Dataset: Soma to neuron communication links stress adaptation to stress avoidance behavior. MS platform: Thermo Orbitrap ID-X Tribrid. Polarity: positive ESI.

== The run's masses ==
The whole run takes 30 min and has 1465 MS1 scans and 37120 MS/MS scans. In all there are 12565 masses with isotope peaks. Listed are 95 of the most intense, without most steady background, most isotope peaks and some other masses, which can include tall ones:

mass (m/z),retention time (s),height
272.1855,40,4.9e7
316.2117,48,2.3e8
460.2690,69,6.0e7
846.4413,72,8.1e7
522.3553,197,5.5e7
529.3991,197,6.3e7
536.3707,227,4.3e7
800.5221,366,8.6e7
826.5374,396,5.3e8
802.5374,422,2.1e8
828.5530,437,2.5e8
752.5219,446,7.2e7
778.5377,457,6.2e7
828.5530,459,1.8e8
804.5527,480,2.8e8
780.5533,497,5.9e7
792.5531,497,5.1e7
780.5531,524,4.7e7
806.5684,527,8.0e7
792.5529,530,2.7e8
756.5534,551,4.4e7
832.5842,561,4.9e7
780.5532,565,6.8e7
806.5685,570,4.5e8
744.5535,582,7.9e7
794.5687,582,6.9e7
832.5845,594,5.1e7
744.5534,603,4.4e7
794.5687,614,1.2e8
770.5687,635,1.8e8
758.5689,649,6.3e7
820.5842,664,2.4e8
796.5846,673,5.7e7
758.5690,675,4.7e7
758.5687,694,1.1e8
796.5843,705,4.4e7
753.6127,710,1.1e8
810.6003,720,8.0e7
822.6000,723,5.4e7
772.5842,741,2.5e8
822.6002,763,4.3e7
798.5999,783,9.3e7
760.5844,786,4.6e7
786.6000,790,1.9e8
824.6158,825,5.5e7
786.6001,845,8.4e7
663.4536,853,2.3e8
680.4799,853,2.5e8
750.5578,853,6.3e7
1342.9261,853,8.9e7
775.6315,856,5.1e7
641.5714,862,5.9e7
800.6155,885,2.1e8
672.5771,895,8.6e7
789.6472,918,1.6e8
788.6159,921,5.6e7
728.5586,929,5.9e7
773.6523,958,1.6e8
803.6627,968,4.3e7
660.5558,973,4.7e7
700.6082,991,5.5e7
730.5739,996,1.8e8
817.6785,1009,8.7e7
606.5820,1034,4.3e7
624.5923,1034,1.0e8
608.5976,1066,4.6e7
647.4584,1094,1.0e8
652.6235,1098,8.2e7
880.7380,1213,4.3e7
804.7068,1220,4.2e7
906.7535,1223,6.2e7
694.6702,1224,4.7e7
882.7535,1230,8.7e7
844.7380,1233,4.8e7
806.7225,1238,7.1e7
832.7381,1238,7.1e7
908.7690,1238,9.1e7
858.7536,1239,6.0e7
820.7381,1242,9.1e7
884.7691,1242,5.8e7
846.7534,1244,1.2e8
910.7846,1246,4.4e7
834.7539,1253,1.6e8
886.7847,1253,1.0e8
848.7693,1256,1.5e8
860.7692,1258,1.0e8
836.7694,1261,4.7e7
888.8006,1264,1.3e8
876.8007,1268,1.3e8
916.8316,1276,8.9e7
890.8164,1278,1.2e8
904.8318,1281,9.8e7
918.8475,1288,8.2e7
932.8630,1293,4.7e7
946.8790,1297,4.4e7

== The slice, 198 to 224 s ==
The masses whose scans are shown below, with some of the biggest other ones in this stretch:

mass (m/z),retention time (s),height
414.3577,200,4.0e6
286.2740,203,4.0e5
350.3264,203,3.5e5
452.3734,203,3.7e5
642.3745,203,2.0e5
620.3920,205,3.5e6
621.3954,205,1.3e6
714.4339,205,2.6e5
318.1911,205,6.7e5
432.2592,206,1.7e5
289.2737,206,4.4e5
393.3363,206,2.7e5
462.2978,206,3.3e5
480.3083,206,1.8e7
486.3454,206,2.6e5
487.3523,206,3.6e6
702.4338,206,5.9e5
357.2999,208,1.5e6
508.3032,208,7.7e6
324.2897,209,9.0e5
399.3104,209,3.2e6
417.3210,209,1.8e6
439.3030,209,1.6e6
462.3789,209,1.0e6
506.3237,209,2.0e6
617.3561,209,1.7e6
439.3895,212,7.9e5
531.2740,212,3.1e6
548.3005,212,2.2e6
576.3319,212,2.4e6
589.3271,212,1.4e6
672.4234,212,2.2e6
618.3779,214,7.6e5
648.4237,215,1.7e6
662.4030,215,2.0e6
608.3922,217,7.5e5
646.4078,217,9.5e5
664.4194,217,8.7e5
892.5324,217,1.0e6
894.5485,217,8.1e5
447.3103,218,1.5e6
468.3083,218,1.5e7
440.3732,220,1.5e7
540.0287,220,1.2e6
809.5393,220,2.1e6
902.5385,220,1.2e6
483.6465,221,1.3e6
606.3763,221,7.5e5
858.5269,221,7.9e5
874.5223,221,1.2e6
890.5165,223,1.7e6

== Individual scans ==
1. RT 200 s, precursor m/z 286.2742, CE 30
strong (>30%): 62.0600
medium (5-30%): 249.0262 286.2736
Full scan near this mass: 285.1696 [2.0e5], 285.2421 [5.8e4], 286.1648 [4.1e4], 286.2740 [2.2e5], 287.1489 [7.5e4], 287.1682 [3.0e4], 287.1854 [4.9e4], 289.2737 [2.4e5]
[M+H]+ of C17H35NO2; a weak lead is Pentadecanoyl Ethanolamide, CCCCCCCCCCCCCCC(=O)NCCO or something close to it. A better scan would help confirm this. (p = 0.57).
Annotated peaks: 286.2736 precursor; 62.0600 C2H8NO+

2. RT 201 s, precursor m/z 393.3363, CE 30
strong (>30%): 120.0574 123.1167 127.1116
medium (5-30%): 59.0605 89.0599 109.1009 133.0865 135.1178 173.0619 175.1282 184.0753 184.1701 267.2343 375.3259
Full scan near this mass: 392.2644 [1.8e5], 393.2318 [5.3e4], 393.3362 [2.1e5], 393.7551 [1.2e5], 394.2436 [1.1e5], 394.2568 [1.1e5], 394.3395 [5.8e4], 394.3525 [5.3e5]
Ion formula probably C25H45O3+. (p = 0.62) The spectrum may be mixed.
Annotated peaks: 375.3259 C25H43O2+ loss of H2O; 127.1116 C8H15O+; 123.1167 C9H15+; 120.0574 C8H8O+•; 109.1009 C8H13+

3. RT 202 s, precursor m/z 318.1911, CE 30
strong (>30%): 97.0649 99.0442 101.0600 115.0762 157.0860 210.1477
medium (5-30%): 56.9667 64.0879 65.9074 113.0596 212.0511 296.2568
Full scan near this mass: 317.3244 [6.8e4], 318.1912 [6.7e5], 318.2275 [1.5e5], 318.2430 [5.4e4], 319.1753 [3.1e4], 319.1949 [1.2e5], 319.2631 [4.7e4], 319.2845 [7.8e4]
Ion formula probably C15H28NO6+. (p = 0.73).
Annotated peaks: 210.1477 C12H20NO2+; 157.0860 C8H13O3+; 113.0596 C6H9O2+; 101.0600 C5H9O2+; 99.0442 C5H7O2+; 97.0649 C6H9O+

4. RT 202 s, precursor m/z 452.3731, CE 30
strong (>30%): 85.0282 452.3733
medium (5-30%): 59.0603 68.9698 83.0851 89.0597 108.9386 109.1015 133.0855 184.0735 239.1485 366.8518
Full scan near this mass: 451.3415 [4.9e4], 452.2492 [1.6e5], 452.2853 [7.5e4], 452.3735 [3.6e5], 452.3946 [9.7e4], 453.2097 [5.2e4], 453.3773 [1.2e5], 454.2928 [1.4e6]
Ion formula probably C27H50NO4+. The call may need more than this one scan. (p = 0.78) The spectrum may be mixed.
Annotated peaks: 452.3733 precursor; 109.1015 C8H13+; 85.0282 C4H5O2+; 83.0851 C6H11+

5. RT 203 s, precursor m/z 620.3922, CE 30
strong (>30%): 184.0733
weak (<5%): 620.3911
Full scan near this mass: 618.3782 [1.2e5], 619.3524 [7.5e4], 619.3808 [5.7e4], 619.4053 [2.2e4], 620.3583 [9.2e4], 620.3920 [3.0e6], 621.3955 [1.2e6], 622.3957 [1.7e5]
The ion is C31H59NO9P+. (p = 0.97). Class: Glycerophospholipids.
Annotated peaks: 620.3911 precursor; 184.0733 C5H15NO4P+

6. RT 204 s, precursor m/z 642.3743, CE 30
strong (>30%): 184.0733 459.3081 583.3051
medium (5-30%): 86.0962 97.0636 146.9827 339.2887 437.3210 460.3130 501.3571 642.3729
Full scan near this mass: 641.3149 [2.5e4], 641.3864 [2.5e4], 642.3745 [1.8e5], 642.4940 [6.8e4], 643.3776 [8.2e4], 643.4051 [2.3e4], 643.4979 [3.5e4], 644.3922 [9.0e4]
Ion formula probably C31H58NNaO9P+. (p = 0.88). Class: Glycerophospholipids.
Annotated peaks: 642.3729 precursor; 339.2887 C21H39O3+; 97.0636 C6H9O+; 86.0962 C5H12N+

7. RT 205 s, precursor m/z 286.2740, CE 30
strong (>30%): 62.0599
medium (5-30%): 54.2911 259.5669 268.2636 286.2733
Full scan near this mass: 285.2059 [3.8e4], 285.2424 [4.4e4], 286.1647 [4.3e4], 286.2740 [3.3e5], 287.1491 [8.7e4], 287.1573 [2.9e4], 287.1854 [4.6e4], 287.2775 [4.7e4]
[M+H]+ of C17H35NO2; a weak lead is Pentadecanoyl Ethanolamide, CCCCCCCCCCCCCCC(=O)NCCO or something close to it. A better scan would help confirm this. (p = 0.57).
Annotated peaks: 286.2733 precursor; 268.2636 C17H34NO+ loss of H2O; 62.0599 C2H8NO+

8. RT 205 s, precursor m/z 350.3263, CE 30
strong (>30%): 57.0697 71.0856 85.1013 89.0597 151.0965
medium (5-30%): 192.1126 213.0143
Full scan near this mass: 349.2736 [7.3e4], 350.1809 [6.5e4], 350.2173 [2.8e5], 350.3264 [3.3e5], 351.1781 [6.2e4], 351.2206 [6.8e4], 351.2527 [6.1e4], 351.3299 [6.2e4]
[M+NH4]+ of C19H40O4; a weak lead is 2-[2-(2-tridecoxyethoxy)ethoxy]ethanol, CCCCCCCCCCCCCOCCOCCOCCO or something close to it. (p = 0.56) Class: Organooxygen compounds. The spectrum may be mixed.
Annotated peaks: 151.0965 C6H15O4+; 85.1013 C6H13+; 71.0856 C5H11+; 57.0697 C4H9+

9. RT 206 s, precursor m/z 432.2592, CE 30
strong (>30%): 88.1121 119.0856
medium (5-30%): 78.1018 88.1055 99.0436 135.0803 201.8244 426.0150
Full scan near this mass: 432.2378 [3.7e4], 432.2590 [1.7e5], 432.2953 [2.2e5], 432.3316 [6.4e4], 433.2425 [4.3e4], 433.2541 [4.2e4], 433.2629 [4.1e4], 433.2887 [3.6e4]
Low-mass fragments fit 135.0803 C9H11O+, 119.0856 C9H11+, 99.0436 C5H7O2+, 88.1121 C5H14N+. The spectrum may be mixed.

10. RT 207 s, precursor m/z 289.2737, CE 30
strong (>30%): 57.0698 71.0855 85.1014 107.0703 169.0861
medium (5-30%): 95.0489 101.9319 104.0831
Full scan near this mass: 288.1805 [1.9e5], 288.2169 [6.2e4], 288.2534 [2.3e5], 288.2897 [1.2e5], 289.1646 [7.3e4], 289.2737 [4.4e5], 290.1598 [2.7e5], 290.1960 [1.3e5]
C17H37O3+; most likely C17H36O3 as [M+H]+. No structure assigned. (p = 0.94).
Candidates for C17H36O3 [M+H]+, with the chance of each: 0.28 2-(2-tridecoxyethoxy)ethanol, CCCCCCCCCCCCCOCCOCCO; 0.06 2-[2-(11-methyldodecoxy)ethoxy]ethanol, CC(C)CCCCCCCCCCOCCOCCO; 0.03 CCC(C)CCCCCCCCCOCCOCCO (in silico); 0.63 something else
Annotated peaks: 107.0703 C4H11O3+; 85.1014 C6H13+; 71.0855 C5H11+; 57.0698 C4H9+

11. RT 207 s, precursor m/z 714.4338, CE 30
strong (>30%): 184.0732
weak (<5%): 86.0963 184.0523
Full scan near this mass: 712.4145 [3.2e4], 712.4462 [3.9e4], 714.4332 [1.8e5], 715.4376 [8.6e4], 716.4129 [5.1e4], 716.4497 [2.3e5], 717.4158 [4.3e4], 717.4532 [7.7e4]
A weak lead: PS 31:4, C37H64NO10P, [M+H]+. A better scan would help confirm this. (p = 0.67).
Annotated peaks: 184.0732 C5H15NO4P+

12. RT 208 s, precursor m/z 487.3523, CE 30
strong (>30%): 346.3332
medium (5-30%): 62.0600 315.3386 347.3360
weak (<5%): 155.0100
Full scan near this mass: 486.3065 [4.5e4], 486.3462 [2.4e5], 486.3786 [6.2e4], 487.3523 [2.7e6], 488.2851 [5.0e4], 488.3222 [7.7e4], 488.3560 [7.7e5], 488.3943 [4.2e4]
Losses from the precursor: C2H8NO4P to 346.3332. Low-mass fragments fit 62.0600 C2H8NO+. Tentative formulas, best first: C29H47N2O4+, score 0.49.

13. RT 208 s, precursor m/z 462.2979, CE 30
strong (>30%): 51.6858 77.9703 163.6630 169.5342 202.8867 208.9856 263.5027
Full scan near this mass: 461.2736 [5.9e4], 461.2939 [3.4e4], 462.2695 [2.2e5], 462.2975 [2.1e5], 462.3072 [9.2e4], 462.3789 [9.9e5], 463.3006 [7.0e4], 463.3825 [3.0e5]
Ion formula probably C23H45NO6P+. This ion alone may not settle the call. Some main peaks are unassigned, so the spectrum may be mixed. The spectrum may be mixed.

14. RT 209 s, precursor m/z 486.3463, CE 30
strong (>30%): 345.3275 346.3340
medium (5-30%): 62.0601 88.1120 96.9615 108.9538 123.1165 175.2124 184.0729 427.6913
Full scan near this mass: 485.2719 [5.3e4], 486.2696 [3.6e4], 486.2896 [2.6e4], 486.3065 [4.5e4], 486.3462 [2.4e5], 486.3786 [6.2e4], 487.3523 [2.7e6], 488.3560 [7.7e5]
Losses from the precursor: C2H8NO4P to 345.3275. Low-mass fragments fit 123.1165 C9H15+, 88.1120 C5H14N+, 62.0601 C2H8NO+.

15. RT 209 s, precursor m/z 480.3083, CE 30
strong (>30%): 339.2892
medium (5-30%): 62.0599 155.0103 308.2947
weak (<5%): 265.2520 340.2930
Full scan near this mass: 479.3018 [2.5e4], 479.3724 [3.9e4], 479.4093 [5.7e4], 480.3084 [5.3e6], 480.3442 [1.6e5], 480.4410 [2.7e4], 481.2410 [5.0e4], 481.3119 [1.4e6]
Level 3: LPE 18:1 | C23H46NO7P | [M+H]+. The chain is known only by its carbons and double bonds.
Annotated peaks: 339.2892 C21H39O3+; 308.2947 C20H38NO+; 155.0103 C3H8O5P+; 62.0599 C2H8NO+

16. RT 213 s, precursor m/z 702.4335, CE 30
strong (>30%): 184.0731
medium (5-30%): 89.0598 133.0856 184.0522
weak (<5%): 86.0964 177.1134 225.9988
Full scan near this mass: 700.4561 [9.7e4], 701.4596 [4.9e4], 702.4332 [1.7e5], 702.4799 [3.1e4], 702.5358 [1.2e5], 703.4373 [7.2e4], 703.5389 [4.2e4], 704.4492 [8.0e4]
A weak lead: PS 30:3, C36H64NO10P, [M+H]+. (p = 0.54).
Annotated peaks: 184.0731 C5H15NO4P+

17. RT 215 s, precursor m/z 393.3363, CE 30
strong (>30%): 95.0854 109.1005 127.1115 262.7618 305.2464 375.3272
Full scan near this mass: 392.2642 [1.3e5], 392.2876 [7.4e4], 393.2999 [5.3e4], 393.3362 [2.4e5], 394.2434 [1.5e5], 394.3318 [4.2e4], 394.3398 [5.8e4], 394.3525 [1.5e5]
Ion formula probably C25H45O3+. (p = 0.69).
Annotated peaks: 305.2464 C20H33O2+ loss of C5H12O; 127.1115 C8H15O+; 109.1005 C8H13+; 95.0854 C7H11+

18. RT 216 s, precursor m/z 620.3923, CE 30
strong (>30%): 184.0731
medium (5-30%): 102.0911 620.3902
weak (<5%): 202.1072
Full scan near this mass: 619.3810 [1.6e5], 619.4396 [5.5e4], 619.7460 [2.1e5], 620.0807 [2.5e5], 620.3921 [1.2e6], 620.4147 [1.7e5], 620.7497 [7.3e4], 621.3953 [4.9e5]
Ion formula probably C31H59NO9P+.
Annotated peaks: 620.3902 precursor; 184.0731 C5H15NO4P+; 102.0911 C5H12NO+

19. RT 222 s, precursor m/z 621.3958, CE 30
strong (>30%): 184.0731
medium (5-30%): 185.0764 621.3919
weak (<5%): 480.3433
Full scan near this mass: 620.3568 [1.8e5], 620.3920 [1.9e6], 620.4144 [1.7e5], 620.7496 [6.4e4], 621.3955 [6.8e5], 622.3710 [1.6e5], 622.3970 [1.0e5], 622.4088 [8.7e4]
The ion is C31H59NO9P+. (p = 0.96) Class: Glycerophospholipids. The selected precursor is its M+1 isotope peak.

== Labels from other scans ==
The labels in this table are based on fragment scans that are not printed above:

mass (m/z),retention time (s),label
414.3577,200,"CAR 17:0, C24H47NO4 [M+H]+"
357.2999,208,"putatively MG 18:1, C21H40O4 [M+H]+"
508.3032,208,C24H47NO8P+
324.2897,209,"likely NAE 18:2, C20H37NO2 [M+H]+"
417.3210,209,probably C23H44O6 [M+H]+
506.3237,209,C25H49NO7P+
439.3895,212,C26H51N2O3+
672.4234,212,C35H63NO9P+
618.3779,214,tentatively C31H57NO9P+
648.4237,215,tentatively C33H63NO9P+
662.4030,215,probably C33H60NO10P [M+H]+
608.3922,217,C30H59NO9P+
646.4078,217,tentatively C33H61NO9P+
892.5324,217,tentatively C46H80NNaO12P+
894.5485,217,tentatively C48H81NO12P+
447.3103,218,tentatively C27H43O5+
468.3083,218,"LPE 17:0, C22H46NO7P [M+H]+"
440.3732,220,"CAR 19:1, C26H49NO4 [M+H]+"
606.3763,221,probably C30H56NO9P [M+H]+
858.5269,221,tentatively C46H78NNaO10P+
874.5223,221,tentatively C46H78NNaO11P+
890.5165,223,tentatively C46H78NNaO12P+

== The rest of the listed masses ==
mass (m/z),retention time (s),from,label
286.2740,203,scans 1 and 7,"tentatively Pentadecanoyl Ethanolamide or an isomer, C17H35NO2 [M+H]+"
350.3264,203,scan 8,"tentatively 2-[2-(2-tridecoxyethoxy)ethoxy]ethanol or an isomer, C19H40O4 [M+NH4]+ (the spectrum may be mixed), usually a lab contaminant"
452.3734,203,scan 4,tentatively C27H50NO4+ (the spectrum may be mixed)
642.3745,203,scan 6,tentatively C31H58NNaO9P+
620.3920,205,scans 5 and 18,C31H59NO9P+
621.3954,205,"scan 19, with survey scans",probably an isotope peak of 620.3920
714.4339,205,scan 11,"tentatively PS 31:4, C37H64NO10P [M+H]+"
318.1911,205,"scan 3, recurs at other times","tentatively C15H28NO6+ (perhaps background, or a peak's tail)"
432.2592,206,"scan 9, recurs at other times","unassigned (perhaps background, or a peak's tail)"
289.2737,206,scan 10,probably C17H36O3 [M+H]+
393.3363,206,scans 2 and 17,tentatively C25H45O3+ (the spectrum may be mixed)
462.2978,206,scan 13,tentatively C23H45NO6P+ (the spectrum may be mixed)
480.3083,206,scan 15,"LPE 18:1, C23H46NO7P [M+H]+"
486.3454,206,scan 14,unassigned
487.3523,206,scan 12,unassigned
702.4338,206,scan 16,"tentatively PS 30:3, C36H64NO10P [M+H]+"
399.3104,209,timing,probably [M+H-H2O]+ of the molecule that gives 417.3210 (C23H44O6)
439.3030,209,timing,probably [M+Na]+ of the molecule that gives 417.3210 (C23H44O6)
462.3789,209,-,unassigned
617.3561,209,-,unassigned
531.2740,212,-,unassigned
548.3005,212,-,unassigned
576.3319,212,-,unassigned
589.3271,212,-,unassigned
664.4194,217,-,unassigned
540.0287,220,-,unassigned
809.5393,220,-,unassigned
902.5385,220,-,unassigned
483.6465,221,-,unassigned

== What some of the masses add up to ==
- At 209 s, 3 masses probably come from one molecule, C23H44O6: 417.3210 [M+H]+, 439.3030 [M+Na]+ and 399.3104 [M+H-H2O]+.